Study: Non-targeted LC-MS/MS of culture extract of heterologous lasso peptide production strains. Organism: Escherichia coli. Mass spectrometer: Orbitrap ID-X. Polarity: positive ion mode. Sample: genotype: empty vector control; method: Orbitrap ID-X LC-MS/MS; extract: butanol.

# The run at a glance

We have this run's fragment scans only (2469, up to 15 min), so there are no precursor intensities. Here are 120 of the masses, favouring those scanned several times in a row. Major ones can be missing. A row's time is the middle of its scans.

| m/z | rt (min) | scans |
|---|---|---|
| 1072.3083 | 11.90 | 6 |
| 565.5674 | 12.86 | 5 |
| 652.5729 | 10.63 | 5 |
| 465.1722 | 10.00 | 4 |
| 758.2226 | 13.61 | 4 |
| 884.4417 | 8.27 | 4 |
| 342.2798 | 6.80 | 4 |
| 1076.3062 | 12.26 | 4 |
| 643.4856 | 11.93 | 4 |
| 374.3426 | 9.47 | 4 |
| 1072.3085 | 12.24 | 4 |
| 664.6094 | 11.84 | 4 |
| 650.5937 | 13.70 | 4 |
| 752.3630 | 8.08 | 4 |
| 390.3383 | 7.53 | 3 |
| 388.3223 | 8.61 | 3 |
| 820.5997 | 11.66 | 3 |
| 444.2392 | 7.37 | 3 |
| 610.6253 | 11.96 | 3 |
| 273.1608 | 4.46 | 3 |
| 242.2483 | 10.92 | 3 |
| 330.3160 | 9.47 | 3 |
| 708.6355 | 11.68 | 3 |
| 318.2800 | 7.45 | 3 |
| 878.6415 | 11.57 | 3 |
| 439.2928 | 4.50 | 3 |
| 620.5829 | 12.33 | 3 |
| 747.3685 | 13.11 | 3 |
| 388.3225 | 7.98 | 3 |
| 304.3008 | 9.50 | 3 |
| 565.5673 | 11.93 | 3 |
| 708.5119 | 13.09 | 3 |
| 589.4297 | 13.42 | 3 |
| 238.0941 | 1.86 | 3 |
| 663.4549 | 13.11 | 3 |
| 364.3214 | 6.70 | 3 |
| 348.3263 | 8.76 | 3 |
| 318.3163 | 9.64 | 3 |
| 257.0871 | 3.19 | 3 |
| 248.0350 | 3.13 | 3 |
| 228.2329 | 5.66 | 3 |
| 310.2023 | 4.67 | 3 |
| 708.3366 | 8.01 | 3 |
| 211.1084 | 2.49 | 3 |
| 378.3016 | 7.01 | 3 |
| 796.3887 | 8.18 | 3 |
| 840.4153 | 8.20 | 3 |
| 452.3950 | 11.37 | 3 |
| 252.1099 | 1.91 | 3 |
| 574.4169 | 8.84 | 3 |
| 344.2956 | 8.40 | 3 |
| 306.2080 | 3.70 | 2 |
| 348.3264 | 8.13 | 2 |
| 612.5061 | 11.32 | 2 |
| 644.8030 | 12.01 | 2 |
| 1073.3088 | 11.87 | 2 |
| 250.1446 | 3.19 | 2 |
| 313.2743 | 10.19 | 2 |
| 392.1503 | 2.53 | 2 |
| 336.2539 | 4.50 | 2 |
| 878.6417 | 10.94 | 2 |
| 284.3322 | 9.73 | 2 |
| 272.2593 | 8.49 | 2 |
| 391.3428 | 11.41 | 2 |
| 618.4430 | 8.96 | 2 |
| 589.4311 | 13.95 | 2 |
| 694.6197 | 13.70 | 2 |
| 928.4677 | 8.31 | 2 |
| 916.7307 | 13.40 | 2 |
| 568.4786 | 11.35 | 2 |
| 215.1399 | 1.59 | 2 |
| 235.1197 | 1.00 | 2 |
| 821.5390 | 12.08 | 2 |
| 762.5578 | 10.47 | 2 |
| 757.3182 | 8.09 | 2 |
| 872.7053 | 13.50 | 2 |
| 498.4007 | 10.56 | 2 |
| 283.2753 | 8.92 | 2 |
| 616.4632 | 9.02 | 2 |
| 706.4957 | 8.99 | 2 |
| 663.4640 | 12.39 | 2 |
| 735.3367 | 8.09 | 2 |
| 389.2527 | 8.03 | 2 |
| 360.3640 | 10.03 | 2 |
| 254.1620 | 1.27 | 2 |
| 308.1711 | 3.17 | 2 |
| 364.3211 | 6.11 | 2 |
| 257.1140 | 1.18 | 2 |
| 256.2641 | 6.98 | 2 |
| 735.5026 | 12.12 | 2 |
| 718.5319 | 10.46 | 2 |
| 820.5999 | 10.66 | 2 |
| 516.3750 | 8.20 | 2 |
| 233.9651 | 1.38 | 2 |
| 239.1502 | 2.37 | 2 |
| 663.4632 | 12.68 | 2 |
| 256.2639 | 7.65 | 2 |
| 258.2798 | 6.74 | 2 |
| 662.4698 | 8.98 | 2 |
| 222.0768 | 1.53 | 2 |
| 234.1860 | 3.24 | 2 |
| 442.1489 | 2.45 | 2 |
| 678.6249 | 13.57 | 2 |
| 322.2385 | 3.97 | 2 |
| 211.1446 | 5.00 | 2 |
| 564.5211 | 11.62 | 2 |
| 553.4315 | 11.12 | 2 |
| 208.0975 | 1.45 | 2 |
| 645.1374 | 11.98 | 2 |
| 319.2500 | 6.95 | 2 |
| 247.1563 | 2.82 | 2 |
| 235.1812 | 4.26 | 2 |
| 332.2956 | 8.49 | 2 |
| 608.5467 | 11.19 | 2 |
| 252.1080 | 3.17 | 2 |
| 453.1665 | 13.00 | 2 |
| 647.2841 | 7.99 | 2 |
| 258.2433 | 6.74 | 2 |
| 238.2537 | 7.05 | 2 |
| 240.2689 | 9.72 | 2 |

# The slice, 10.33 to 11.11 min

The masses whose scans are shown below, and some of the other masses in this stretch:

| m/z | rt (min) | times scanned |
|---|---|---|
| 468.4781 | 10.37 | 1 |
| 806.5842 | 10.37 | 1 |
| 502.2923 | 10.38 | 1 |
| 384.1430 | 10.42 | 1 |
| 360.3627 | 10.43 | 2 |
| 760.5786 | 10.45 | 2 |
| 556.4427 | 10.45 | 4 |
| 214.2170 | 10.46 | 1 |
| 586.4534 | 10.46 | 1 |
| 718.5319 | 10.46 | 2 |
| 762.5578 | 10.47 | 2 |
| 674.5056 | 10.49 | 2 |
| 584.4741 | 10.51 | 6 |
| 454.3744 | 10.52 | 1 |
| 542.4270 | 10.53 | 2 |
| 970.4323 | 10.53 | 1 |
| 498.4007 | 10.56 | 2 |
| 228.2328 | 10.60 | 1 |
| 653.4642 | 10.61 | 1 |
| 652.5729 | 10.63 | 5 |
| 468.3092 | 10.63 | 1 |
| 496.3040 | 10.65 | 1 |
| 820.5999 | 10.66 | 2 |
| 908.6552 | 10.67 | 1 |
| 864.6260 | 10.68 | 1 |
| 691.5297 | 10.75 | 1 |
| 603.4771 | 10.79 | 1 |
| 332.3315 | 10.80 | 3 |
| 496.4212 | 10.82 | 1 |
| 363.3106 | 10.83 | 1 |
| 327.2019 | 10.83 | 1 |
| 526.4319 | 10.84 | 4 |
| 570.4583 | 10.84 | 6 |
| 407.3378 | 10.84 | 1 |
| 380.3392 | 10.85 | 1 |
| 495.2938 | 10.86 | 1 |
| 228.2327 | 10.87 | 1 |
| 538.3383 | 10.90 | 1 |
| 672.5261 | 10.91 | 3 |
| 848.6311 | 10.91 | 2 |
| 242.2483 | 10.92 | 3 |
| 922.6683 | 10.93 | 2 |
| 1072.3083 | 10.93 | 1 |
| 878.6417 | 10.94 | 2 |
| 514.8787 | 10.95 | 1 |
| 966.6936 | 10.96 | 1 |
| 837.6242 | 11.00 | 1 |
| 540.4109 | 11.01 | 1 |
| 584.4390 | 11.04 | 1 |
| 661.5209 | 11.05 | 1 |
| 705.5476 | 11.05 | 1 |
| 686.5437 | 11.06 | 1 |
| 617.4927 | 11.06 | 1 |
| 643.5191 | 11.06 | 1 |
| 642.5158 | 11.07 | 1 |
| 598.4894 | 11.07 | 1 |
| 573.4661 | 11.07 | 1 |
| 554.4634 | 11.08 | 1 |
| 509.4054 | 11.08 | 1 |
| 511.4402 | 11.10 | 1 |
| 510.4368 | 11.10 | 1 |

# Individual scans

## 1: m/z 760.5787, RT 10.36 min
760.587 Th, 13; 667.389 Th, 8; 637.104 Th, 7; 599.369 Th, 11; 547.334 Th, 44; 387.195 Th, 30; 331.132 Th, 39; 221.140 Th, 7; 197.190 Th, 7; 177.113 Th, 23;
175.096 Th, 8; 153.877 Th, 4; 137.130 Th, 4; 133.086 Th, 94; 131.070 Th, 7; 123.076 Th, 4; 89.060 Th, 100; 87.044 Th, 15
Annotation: Likely formula C38H78O13 ([M+NH4]+, ion C38H82NO13+). Estimated probability 0.77. Class: Organooxygen compounds.
Possible structures for C38H78O13 [M+NH4]+ (probability):
CCCCCCCCCCCCCCOCCOCCOCCOCCOCCOCCOCCOCCOCCOCCOCCOCCO, p=0.36
CCCCCCCCCCCCC(C)OCCOCCOCCOCCOCCOCCOCCOCCOCCOCCOCCOCCO (in silico), p=0.03
none of these, p=0.61
Peak formulas, by exact mass:
87.044 C4H7O2+
89.060 C4H9O2+
131.070 C6H11O3+
133.086 C6H13O3+
175.096 C8H15O4+
177.113 C8H17O4+
197.190 C13H25O+
547.334 C24H51O13+
760.587 C38H82NO13+ (precursor)

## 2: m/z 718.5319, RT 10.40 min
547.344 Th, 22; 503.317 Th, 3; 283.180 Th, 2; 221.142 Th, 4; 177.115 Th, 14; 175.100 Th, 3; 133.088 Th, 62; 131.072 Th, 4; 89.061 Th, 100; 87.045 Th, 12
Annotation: Best ion formula, uncertain: C35H76NO13+.

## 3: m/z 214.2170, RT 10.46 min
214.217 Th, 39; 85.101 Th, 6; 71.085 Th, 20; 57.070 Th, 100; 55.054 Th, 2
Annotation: The ion is C13H28NO+. Estimated probability 1.00.
Peak formulas, by exact mass:
57.070 C4H9+
71.085 C5H11+
85.101 C6H13+
214.217 C13H28NO+ (precursor)

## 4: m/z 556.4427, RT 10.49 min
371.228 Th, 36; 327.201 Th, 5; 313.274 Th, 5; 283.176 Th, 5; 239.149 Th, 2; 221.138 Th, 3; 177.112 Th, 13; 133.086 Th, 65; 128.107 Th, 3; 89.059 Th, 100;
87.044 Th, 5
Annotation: [M+NH4]+ of C28H58O9; probably Octaethylene glycol monododecyl ether, CCCCCCCCCCCCOCCOCCOCCOCCOCCOCCOCCOCCO or a near isomer. Estimated probability 0.71. Class: Organooxygen compounds.
Peak formulas, by exact mass:
87.044 C4H7O2+
89.059 C4H9O2+
133.086 C6H13O3+
177.112 C8H17O4+
283.176 C12H27O7+
327.201 C14H31O8+
371.228 C16H35O9+

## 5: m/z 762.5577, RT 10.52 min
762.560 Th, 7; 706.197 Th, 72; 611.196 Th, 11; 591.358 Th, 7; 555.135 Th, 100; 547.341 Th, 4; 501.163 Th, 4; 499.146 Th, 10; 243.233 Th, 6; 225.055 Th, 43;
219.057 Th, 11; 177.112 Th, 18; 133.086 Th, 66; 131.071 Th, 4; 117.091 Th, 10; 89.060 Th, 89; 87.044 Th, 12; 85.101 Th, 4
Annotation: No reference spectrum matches. No formula scored well. Fragments with one fitting formula: 133.086 C6H13O3+, 117.091 C6H13O2+, 89.060 C4H9O2+, 87.044 C4H7O2+.

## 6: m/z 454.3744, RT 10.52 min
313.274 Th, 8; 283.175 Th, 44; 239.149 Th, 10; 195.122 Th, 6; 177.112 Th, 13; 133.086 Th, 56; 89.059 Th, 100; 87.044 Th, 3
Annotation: Likely formula C23H48O7 ([M+NH4]+, ion C23H52NO7+). Estimated probability 0.98. Class: Organooxygen compounds.
Possible structures for C23H48O7 [M+NH4]+ (probability):
CCCCCCCCCCCOCCOCCOCCOCCOCCOCCO, p=0.13
CCCCCCCCCC(C)OCCOCCOCCOCCOCCOCCO (in silico), p=0.11
CCCCCCC(CCCC)OCCOCCOCCOCCOCCOCCO, p=0.03
CCCCCCCCC(CC)OCCOCCOCCOCCOCCOCCO (in silico), p=0.03
none of these, p=0.70
Peak formulas, by exact mass:
89.059 C4H9O2+
133.086 C6H13O3+
177.112 C8H17O4+
195.122 C8H19O5+
239.149 C10H23O6+
283.175 C12H27O7+

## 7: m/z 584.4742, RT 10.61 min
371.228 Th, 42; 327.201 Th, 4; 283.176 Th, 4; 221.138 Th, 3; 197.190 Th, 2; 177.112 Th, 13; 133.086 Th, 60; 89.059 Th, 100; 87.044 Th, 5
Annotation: Tentatively CCCCCCCCCCCCCCOCCOCCOCCOCCOCCOCCOCCOCCO or a related isomer (C30H62O9, [M+NH4]+). Estimated probability 0.60. Class: Organooxygen compounds.
Peak formulas, by exact mass:
87.044 C4H7O2+
89.059 C4H9O2+
133.086 C6H13O3+
177.112 C8H17O4+
283.176 C12H27O7+
371.228 C16H35O9+

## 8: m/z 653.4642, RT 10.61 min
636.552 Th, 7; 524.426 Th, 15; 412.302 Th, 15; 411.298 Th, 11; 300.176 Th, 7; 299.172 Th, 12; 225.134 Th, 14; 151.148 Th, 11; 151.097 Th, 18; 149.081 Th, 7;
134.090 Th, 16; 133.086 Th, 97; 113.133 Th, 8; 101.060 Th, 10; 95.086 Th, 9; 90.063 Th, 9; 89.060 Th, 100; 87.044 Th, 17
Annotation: Best ion formula, uncertain: C37H65O9+. Estimated probability 0.65.
Peak formulas, by exact mass:
87.044 C4H7O2+
95.086 C7H11+
101.060 C5H9O2+
113.133 C8H17+
149.081 C6H13O4+
151.097 C6H15O4+
151.148 C11H19+

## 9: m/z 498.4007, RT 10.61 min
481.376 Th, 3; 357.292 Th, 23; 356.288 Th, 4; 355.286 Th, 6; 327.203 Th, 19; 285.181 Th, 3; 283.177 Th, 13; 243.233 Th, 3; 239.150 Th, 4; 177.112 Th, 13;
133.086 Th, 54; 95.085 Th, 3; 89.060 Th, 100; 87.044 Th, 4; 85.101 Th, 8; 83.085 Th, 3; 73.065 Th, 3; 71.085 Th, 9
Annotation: Tentatively CCCCCCCCCCCOCCOCCOCCOCCOCCOCCOCCO or a related isomer (C25H52O8, [M+NH4]+). Estimated probability 0.53. Class: Organooxygen compounds.
Peak formulas, by exact mass:
71.085 C5H11+
85.101 C6H13+
89.060 C4H9O2+
133.086 C6H13O3+
177.112 C8H17O4+

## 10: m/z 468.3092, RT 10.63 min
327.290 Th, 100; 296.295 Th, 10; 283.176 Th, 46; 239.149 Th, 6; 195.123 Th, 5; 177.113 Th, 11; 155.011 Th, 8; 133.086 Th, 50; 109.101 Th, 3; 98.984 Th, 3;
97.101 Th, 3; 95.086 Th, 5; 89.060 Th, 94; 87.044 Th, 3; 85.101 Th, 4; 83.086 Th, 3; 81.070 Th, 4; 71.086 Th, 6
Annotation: [M+H]+ of LPE 17:0, C22H46NO7P (rule-based lipid annotation).
Peak formulas, by exact mass:
71.086 C5H11+
81.070 C6H9+
89.060 C4H9O2+
95.086 C7H11+
133.086 C6H13O3+
155.011 C3H8O5P+
177.113 C8H17O4+
296.295 C19H38NO+
327.290 C20H39O3+

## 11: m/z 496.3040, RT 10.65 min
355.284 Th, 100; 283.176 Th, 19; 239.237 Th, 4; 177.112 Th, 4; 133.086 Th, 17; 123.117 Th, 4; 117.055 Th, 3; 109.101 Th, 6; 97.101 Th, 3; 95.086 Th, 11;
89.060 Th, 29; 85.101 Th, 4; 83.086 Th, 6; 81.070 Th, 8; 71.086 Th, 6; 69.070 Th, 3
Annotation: The ion is C23H47NO8P+. Estimated probability 1.00. Class: Glycerophospholipids.
Peak formulas, by exact mass:
71.086 C5H11+
81.070 C6H9+
83.086 C6H11+
89.060 C4H9O2+
95.086 C7H11+
109.101 C8H13+
133.086 C6H13O3+
355.284 C21H39O4+

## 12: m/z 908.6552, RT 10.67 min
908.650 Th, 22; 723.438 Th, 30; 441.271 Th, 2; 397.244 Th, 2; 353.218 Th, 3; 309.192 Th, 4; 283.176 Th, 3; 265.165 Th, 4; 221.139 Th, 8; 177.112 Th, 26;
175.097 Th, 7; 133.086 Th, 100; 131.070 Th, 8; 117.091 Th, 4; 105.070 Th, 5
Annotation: Best ion formula, uncertain: C44H94NO17+. Estimated probability 0.69.
Possible structures for C44H90O17 [M+NH4]+ (probability):
CCCCCCCCCCCCOCCOCCOCCOCCOCCOCCOCCOCCOCCOCCOCCOCCOCCOCCOCCOCCO, p=0.49
none of these, p=0.51
Peak formulas, by exact mass:
105.070 C8H9+
117.091 C6H13O2+
131.070 C6H11O3+
133.086 C6H13O3+
175.097 C8H15O4+
177.112 C8H17O4+
221.139 C10H21O5+
265.165 C12H25O6+
309.192 C14H29O7+
723.438 C32H67O17+
908.650 C44H94NO17+ (precursor)

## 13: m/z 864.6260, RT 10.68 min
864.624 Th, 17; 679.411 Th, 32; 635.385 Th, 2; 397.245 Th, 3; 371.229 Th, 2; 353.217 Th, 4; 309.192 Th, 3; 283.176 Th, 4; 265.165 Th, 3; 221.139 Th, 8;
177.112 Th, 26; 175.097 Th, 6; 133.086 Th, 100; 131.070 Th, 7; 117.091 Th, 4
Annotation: Likely formula C42H86O16 ([M+NH4]+, ion C42H90NO16+). Estimated probability 0.80.
Possible structures for C42H86O16 [M+NH4]+ (probability):
CCCCCCCCCCCCOCCOCCOCCOCCOCCOCCOCCOCCOCCOCCOCCOCCOCCOCCOCCO, p=0.50
none of these, p=0.50
Peak formulas, by exact mass:
131.070 C6H11O3+
133.086 C6H13O3+
175.097 C8H15O4+
177.112 C8H17O4+
221.139 C10H21O5+
679.411 C30H63O16+
864.624 C42H90NO16+ (precursor)

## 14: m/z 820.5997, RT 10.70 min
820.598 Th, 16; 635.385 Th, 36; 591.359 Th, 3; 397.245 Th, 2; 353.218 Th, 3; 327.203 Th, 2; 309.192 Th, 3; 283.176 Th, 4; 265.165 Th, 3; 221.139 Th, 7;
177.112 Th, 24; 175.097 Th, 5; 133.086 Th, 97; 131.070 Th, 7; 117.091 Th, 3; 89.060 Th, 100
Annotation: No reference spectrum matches. No formula scored well. Fragments with one fitting formula: 133.086 C6H13O3+, 131.070 C6H11O3+, 89.060 C4H9O2+.

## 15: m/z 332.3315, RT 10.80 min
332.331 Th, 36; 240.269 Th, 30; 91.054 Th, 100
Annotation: [M]+ of C23H42N: Benzyl-dimethyl-tetradecylammonium, CCCCCCCCCCCCCC[N+](C)(C)Cc1ccccc1, or an isomer much like it. Estimated probability 0.97. Class: Benzene and substituted derivatives.
Peak formulas, by exact mass:
91.054 C7H7+
240.269 C16H34N+
332.331 C23H42N+ (precursor)

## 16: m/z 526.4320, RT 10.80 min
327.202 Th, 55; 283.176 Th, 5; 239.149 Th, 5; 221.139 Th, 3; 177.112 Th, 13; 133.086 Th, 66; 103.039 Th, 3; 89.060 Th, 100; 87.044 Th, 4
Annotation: Likely formula C27H56O8 ([M+NH4]+, ion C27H60NO8+). Estimated probability 0.99. Class: Organooxygen compounds.
Possible structures for C27H56O8 [M+NH4]+ (probability):
CCCCCCCCCCCCCOCCOCCOCCOCCOCCOCCOCCO, p=0.19
CCCCCCCCCCCC(C)OCCOCCOCCOCCOCCOCCOCCO (in silico), p=0.10
none of these, p=0.71
Peak formulas, by exact mass:
87.044 C4H7O2+
239.149 C10H23O6+
283.176 C12H27O7+
327.202 C14H31O8+

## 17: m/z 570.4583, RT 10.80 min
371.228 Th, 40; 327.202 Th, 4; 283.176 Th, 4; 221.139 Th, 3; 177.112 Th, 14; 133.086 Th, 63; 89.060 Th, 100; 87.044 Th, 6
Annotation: Likely formula C29H60O9 ([M+NH4]+, ion C29H64NO9+). Estimated probability 0.96. Class: Organooxygen compounds.
Possible structures for C29H60O9 [M+NH4]+ (probability):
CCCCCCCCCCCC(C)OCCOCCOCCOCCOCCOCCOCCOCCO, p=0.26
CCCCCCCCCCCCCOCCOCCOCCOCCOCCOCCOCCOCCO, p=0.14
CCCCCCCCCCC(CC)OCCOCCOCCOCCOCCOCCOCCOCCO (in silico), p=0.04
CCCCCCC(CCCCCC)OCCOCCOCCOCCOCCOCCOCCOCCO (in silico), p=0.03
none of these, p=0.53
Peak formulas, by exact mass:
87.044 C4H7O2+
89.060 C4H9O2+
133.086 C6H13O3+
177.112 C8H17O4+
283.176 C12H27O7+
327.202 C14H31O8+
371.228 C16H35O9+

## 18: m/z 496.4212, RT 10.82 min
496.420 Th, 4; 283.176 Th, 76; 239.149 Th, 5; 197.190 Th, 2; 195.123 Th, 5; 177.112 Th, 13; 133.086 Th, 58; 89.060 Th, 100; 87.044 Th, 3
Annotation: Likely formula C26H54O7 ([M+NH4]+, ion C26H58NO7+). Estimated probability 0.92. Class: Organooxygen compounds.
Peak formulas, by exact mass:
195.123 C8H19O5+
239.149 C10H23O6+
283.176 C12H27O7+
496.420 C26H58NO7+ (precursor)

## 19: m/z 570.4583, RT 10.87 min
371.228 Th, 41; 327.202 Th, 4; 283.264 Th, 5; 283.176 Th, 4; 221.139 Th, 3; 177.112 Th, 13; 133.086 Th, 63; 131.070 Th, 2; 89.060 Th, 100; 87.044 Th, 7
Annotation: Likely formula C29H60O9 ([M+NH4]+, ion C29H64NO9+). Estimated probability 0.96. Class: Organooxygen compounds.
Possible structures for C29H60O9 [M+NH4]+ (probability):
CCCCCCCCCCCC(C)OCCOCCOCCOCCOCCOCCOCCOCCO, p=0.26
CCCCCCCCCCCCCOCCOCCOCCOCCOCCOCCOCCOCCO, p=0.14
CCCCCCCCCCC(CC)OCCOCCOCCOCCOCCOCCOCCOCCO (in silico), p=0.04
CCCCCCC(CCCCCC)OCCOCCOCCOCCOCCOCCOCCOCCO (in silico), p=0.03
none of these, p=0.53
Peak formulas, by exact mass:
87.044 C4H7O2+
89.060 C4H9O2+
133.086 C6H13O3+
177.112 C8H17O4+
283.176 C12H27O7+
283.264 C18H35O2+
371.228 C16H35O9+

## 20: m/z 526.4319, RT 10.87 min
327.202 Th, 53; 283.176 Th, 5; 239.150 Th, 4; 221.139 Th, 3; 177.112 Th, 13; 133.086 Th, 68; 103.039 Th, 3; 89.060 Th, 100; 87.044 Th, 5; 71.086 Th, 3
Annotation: Likely formula C27H56O8 ([M+NH4]+, ion C27H60NO8+). Estimated probability 0.99. Class: Organooxygen compounds.
Possible structures for C27H56O8 [M+NH4]+ (probability):
CCCCCCCCCCCCCOCCOCCOCCOCCOCCOCCOCCO, p=0.19
CCCCCCCCCCCC(C)OCCOCCOCCOCCOCCOCCOCCO (in silico), p=0.10
none of these, p=0.71
Peak formulas, by exact mass:
87.044 C4H7O2+
239.150 C10H23O6+
283.176 C12H27O7+
327.202 C14H31O8+

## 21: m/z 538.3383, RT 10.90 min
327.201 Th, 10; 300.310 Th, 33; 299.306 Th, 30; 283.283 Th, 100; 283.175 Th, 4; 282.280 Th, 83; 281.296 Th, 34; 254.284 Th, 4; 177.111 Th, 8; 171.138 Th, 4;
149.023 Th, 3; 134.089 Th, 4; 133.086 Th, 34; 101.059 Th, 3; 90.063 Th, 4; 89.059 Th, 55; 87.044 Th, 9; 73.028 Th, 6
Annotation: Best ion formula, uncertain: C29H48NO8+. Another ion of the same compound would help confirm this.

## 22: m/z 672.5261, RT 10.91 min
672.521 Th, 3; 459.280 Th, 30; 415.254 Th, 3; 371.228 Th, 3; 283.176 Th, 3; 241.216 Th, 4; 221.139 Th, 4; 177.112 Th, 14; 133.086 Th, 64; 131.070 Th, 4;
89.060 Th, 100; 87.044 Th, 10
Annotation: Likely formula C34H70O11 ([M+NH4]+, ion C34H74NO11+). Estimated probability 0.93. Class: Organooxygen compounds.
Possible structures for C34H70O11 [M+NH4]+ (probability):
CCCCCCCCCCCCCCOCCOCCOCCOCCOCCOCCOCCOCCOCCOCCO, p=0.28
CCCCCCCCCCCCC(C)OCCOCCOCCOCCOCCOCCOCCOCCOCCOCCO (in silico), p=0.05
none of these, p=0.67
Peak formulas, by exact mass:
87.044 C4H7O2+
89.060 C4H9O2+
133.086 C6H13O3+
177.112 C8H17O4+
221.139 C10H21O5+
459.280 C20H43O11+
672.521 C34H74NO11+ (precursor)

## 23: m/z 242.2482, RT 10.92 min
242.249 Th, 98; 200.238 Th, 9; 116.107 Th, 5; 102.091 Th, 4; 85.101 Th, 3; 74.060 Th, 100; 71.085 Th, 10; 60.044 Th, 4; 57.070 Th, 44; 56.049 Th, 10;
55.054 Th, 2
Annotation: Level 3: related to the [M+H]+ ion of 1-Dodecyl-2-pyrrolidinone, CCCCCCCCCCCCN1CCCC1=O, with -C (-12.0000 Da). Formula C15H31NO, [M+H]+. The scaffold is a hypothesis.
Peak formulas, by exact mass:
57.070 C4H9+
71.085 C5H11+
74.060 C3H8NO+
85.101 C6H13+
102.091 C5H12NO+
116.107 C6H14NO+
242.249 C15H32NO+ (precursor)

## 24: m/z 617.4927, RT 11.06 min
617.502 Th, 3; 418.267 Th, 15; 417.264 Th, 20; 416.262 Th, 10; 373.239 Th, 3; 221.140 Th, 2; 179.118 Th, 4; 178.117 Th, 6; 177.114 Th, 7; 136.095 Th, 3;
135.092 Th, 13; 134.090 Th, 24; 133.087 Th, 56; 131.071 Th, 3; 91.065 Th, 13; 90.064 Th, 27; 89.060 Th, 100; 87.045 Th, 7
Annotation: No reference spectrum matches. No formula scored well. Fragments with one fitting formula: 135.092 C8H11N2+, 89.060 C4H9O2+, 87.045 C4H7O2+.

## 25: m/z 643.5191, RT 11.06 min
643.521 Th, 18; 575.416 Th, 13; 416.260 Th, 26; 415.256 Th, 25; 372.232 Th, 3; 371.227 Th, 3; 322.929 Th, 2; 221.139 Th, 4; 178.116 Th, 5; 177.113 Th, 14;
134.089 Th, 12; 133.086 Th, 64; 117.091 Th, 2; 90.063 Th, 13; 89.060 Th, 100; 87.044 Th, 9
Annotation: Likely formula C33H68O10 ([M+NH4]+, ion C33H72NO10+). What was isolated is the M+1 isotope of that ion. Estimated probability 0.81.

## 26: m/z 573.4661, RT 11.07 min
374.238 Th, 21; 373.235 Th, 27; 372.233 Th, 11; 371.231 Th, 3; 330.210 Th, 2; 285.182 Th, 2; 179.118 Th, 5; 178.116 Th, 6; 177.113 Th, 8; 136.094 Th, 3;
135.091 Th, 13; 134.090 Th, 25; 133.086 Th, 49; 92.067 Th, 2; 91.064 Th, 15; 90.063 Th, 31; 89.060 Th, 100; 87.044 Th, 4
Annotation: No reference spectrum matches. No formula scored well. Fragments with one fitting formula: 133.086 C6H13O3+, 89.060 C4H9O2+.

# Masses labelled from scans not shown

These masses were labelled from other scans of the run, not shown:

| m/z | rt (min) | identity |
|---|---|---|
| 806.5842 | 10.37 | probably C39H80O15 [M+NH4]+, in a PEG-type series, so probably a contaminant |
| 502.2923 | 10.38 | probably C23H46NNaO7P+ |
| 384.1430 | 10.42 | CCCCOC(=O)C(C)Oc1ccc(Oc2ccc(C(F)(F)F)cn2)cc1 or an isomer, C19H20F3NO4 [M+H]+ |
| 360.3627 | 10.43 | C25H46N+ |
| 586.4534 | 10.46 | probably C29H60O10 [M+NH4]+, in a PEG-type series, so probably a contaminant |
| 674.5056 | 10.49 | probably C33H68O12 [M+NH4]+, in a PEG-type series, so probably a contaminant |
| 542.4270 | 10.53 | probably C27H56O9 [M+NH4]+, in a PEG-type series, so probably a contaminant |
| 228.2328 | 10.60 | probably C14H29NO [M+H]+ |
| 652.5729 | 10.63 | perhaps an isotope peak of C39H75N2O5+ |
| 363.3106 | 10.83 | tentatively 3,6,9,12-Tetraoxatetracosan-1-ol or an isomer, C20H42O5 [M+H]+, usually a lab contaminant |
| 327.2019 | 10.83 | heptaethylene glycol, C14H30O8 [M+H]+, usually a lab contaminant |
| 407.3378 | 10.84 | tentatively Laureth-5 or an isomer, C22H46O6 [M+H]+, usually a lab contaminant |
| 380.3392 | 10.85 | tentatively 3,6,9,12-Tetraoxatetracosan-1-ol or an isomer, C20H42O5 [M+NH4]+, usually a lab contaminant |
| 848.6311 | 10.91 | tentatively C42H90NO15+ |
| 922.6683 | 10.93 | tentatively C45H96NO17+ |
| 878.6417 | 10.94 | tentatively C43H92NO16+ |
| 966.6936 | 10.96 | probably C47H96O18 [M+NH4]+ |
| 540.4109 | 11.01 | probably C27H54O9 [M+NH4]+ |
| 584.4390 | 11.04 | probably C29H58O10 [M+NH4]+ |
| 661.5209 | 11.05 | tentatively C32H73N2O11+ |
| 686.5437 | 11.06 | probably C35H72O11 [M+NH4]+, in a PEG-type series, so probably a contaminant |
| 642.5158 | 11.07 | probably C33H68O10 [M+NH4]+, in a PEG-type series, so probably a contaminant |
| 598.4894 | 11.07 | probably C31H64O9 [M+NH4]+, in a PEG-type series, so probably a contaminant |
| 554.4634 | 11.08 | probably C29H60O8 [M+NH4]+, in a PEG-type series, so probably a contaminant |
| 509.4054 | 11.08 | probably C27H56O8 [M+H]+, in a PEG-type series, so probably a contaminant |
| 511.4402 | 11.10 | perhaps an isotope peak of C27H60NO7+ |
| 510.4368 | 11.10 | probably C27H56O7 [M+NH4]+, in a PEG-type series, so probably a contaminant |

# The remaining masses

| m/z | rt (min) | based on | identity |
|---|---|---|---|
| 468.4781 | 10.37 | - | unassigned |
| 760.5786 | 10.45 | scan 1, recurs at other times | probably C38H78O13 [M+NH4]+ (perhaps background, or a peak's tail) |
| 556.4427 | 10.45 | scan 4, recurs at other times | likely Octaethylene glycol monododecyl ether or an isomer, C28H58O9 [M+NH4]+, usually a lab contaminant (perhaps background, or a peak's tail) |
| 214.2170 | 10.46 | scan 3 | C13H28NO+ |
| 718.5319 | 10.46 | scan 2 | tentatively C35H76NO13+, in a PEG-type series, so probably a contaminant |
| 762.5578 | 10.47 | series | likely a PEG-type polymer or detergent, in a series with steps of C2H4O |
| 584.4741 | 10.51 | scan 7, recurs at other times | tentatively CCCCCCCCCCCCCCOCCOCCOCCOCCOCCOCCOCCOCCO or an isomer, C30H62O9 [M+NH4]+, usually a lab contaminant (perhaps background, or a peak's tail) |
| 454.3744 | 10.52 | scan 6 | probably C23H48O7 [M+NH4]+, in a PEG-type series, so probably a contaminant |
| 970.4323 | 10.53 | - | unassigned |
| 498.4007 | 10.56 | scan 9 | tentatively CCCCCCCCCCCOCCOCCOCCOCCOCCOCCOCCO or an isomer, C25H52O8 [M+NH4]+, usually a lab contaminant |
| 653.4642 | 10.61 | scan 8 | tentatively C37H65O9+ |
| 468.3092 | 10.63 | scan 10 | LPE 17:0, C22H46NO7P [M+H]+ |
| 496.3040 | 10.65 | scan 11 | C23H47NO8P+ |
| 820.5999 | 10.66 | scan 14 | unassigned |
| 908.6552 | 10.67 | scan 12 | tentatively C44H94NO17+ |
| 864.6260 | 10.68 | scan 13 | probably C42H86O16 [M+NH4]+ |
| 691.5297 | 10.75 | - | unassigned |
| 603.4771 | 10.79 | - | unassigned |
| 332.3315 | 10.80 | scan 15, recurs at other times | Benzyl-dimethyl-tetradecylammonium or an isomer, C23H42N [M]+, usually a lab contaminant (perhaps background, or a peak's tail) |
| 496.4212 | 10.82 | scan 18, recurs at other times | probably C26H54O7 [M+NH4]+ (perhaps background, or a peak's tail) |
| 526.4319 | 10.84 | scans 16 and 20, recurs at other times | probably C27H56O8 [M+NH4]+ (perhaps background, or a peak's tail) |
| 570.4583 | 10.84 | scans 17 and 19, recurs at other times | probably C29H60O9 [M+NH4]+ (perhaps background, or a peak's tail) |
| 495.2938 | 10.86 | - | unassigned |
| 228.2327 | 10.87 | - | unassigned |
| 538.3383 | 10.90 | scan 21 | tentatively C29H48NO8+ |
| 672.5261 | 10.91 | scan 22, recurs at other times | probably C34H70O11 [M+NH4]+ (perhaps background, or a peak's tail) |
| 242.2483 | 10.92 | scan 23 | probably C15H31NO [M+H]+ |
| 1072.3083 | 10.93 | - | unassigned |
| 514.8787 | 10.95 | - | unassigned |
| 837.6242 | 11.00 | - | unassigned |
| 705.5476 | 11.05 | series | likely a PEG-type polymer or detergent, in a series with steps of C2H4O |
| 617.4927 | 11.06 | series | likely a PEG-type polymer or detergent, in a series with steps of C2H4O |
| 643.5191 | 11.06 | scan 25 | perhaps an isotope peak of C33H72NO10+ |
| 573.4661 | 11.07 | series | likely a PEG-type polymer or detergent, in a series with steps of C2H4O |